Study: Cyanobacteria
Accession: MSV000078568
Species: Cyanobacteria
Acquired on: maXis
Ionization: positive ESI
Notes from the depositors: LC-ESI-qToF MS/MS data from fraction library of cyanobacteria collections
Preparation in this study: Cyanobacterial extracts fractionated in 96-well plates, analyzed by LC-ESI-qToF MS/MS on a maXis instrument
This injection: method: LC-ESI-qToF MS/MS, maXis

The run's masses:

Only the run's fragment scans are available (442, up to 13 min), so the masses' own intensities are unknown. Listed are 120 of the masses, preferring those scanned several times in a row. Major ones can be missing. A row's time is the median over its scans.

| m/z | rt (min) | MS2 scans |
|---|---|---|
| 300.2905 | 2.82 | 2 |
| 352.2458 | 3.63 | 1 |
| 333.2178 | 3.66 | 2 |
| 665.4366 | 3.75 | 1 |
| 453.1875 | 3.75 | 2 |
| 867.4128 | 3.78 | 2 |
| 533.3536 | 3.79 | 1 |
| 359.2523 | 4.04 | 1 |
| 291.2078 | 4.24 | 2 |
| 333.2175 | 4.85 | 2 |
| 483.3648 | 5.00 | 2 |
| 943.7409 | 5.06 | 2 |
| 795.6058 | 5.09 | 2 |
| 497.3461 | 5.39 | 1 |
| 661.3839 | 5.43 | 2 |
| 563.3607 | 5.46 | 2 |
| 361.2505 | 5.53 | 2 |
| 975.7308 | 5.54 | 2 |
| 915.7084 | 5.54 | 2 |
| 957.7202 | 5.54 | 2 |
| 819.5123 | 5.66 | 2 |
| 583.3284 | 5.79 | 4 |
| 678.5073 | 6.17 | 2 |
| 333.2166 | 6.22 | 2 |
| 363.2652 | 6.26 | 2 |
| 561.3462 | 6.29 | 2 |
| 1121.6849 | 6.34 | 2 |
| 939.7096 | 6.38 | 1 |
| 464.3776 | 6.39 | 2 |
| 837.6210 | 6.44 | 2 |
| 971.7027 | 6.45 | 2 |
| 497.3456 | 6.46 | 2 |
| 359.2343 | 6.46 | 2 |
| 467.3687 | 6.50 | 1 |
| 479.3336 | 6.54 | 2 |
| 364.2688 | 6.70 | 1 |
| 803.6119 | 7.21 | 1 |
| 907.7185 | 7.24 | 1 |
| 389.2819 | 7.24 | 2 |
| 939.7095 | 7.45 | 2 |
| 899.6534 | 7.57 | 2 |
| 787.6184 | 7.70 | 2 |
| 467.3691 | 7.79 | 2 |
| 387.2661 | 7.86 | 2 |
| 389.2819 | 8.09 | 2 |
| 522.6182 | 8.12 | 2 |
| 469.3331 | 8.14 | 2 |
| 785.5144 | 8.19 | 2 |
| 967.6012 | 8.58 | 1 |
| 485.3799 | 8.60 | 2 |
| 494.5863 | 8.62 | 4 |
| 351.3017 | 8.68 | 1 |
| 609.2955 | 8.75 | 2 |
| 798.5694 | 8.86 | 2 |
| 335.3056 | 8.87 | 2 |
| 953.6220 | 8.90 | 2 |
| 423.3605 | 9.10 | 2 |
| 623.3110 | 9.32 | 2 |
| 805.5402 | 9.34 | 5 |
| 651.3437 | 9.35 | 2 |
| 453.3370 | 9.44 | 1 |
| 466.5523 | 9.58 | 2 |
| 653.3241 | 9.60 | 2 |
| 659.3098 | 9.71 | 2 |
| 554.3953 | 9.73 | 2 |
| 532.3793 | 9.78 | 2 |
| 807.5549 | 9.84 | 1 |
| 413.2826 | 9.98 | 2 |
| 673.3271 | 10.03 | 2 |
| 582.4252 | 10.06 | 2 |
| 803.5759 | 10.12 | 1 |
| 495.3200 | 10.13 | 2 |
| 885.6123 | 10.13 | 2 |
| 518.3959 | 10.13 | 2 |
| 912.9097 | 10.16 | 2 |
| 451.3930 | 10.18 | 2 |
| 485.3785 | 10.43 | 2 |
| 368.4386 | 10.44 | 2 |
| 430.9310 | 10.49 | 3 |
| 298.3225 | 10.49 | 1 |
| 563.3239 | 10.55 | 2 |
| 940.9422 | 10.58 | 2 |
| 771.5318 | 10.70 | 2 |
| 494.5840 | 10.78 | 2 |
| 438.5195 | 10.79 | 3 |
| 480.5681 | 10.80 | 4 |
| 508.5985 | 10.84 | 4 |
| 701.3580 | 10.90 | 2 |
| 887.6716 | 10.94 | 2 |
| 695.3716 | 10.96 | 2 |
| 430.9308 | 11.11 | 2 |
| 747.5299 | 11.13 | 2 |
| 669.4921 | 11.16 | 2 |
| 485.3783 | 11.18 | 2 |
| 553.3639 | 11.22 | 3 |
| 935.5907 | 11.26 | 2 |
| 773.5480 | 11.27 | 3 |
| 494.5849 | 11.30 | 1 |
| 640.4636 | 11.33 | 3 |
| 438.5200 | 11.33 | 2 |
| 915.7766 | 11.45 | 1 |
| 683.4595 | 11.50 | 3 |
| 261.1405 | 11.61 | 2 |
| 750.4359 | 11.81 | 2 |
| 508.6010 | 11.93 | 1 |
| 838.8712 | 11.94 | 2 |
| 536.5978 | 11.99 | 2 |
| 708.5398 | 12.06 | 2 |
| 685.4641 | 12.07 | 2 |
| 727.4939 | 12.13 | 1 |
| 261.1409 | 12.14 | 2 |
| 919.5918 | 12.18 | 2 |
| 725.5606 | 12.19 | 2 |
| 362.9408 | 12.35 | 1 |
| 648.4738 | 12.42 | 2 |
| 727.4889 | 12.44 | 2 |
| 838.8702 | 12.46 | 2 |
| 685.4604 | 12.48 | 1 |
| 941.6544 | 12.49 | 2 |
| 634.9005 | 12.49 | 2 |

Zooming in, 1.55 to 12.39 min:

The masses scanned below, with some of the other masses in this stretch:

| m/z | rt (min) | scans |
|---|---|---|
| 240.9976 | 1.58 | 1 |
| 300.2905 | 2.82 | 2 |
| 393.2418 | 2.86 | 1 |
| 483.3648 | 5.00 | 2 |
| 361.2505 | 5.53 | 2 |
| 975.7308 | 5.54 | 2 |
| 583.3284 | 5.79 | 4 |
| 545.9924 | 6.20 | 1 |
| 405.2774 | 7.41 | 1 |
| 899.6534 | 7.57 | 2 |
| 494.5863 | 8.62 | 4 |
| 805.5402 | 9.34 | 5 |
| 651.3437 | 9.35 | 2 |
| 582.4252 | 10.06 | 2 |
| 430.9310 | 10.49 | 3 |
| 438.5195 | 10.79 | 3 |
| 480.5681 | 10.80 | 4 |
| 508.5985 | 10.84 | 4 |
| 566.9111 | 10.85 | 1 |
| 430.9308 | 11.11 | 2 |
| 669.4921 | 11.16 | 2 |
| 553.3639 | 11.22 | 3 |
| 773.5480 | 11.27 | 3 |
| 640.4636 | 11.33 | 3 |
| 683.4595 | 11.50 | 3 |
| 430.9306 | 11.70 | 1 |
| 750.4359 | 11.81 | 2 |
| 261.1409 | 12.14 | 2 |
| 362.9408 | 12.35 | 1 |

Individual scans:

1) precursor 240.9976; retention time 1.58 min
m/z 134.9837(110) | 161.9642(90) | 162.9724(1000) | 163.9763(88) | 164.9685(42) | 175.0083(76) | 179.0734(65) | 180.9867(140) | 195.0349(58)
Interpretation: Reads as inorganic or metal-containing ion. Confidence 0.80.

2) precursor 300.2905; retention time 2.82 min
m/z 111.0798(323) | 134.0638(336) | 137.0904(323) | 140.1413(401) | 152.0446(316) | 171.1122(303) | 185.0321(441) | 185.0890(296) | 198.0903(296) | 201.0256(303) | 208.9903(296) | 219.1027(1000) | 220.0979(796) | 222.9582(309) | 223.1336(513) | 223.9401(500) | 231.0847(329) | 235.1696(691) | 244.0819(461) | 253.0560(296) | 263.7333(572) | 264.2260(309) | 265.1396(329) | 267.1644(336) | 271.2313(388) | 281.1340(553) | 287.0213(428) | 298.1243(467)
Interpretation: Tentative composition C18H38NO2+. This scan alone may not settle the call.

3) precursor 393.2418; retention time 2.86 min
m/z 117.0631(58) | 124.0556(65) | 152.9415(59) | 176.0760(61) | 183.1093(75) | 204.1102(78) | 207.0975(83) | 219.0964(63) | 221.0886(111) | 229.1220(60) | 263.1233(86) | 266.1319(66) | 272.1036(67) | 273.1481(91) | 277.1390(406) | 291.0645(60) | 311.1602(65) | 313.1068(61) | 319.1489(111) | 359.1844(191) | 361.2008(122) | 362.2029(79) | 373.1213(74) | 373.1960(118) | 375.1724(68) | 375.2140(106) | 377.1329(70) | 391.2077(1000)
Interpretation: Tentative composition C24H34NaO3+. Another ion of the same compound would help confirm this. Much of the strong signal is not assigned to this ion.

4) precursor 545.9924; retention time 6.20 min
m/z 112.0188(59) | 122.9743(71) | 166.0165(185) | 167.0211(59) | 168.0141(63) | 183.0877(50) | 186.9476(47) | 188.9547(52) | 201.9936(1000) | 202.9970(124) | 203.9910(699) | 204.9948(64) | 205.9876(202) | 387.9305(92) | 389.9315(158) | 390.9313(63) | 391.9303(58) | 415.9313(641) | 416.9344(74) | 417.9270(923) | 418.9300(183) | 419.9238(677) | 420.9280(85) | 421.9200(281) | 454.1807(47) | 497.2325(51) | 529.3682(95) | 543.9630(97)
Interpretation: Reads as inorganic or metal-containing ion. Confidence 0.80.

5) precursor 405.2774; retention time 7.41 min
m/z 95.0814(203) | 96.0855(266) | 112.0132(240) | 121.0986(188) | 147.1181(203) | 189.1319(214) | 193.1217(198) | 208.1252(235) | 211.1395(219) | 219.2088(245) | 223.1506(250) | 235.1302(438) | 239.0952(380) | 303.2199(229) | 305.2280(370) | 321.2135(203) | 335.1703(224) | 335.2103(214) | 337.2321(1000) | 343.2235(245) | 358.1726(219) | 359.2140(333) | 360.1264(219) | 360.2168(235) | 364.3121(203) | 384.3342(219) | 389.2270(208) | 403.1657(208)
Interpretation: Tentative composition C26H38NaO2+. Another ion of the same compound would help confirm this.

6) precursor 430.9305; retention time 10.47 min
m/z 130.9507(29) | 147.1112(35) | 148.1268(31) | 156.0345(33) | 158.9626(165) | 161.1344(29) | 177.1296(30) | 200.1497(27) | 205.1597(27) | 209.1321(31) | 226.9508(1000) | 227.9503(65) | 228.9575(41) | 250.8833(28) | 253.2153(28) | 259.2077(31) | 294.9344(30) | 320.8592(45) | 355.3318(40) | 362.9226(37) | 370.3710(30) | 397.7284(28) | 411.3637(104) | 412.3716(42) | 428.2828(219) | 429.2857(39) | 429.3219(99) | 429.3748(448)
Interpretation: Reads as inorganic or metal-containing ion. This scan alone may not settle the call. Confidence 0.67.

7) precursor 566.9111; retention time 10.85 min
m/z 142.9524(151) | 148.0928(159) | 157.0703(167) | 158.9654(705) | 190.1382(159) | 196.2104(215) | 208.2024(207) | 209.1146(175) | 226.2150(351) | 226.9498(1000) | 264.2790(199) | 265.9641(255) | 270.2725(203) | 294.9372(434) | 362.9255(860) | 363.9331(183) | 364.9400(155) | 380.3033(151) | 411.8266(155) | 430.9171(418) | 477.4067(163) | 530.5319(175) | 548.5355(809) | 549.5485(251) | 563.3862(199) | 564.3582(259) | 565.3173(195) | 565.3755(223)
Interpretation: Reads as inorganic or metal-containing ion. This scan alone may not settle the call. Confidence 0.70.

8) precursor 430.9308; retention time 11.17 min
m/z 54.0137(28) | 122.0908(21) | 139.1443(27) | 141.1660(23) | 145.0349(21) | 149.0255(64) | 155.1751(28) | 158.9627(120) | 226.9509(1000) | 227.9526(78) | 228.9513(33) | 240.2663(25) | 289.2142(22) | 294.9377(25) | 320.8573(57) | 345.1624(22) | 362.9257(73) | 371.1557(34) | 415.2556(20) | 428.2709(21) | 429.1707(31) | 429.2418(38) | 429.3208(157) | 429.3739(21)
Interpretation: Reads as inorganic or metal-containing ion. Confidence 0.80.

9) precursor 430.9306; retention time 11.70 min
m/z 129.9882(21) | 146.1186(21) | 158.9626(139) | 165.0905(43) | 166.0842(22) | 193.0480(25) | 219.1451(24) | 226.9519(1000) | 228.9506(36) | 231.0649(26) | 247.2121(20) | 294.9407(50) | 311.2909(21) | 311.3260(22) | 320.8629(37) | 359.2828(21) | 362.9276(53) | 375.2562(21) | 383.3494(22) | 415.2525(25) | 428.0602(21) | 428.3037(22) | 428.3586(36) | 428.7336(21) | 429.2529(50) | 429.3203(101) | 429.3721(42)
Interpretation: Reads as inorganic or metal-containing ion. This scan alone may not settle the call. Confidence 0.69.

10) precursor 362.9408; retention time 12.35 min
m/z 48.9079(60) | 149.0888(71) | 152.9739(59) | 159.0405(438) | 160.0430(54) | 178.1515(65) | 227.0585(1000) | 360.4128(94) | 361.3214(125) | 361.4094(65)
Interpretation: Reads as inorganic or metal-containing ion. This scan alone may not settle the call. Confidence 0.63.

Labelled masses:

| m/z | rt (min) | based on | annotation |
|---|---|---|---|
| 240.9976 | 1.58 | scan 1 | probably an inorganic or metal-containing ion |
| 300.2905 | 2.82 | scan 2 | tentatively C18H38NO2+ |
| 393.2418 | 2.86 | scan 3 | tentatively C24H34NaO3+ (the spectrum may be mixed) |
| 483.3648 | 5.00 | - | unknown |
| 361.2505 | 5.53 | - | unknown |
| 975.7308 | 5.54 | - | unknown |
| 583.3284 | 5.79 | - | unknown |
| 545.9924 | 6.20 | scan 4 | probably an inorganic or metal-containing ion |
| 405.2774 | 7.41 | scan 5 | tentatively C26H38NaO2+ |
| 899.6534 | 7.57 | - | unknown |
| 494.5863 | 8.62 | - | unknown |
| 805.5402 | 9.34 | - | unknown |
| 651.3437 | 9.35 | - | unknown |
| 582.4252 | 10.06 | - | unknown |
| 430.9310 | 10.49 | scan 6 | probably an inorganic or metal-containing ion |
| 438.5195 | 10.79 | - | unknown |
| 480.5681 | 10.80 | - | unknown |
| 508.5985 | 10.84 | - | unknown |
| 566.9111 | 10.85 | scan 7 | probably an inorganic or metal-containing ion |
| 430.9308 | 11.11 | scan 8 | probably an inorganic or metal-containing ion |
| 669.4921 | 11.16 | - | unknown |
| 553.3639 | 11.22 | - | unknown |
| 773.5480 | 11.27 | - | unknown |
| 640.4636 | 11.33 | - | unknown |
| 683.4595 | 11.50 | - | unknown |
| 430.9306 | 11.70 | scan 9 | probably an inorganic or metal-containing ion |
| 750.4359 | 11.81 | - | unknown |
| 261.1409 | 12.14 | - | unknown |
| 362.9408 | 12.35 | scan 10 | probably an inorganic or metal-containing ion |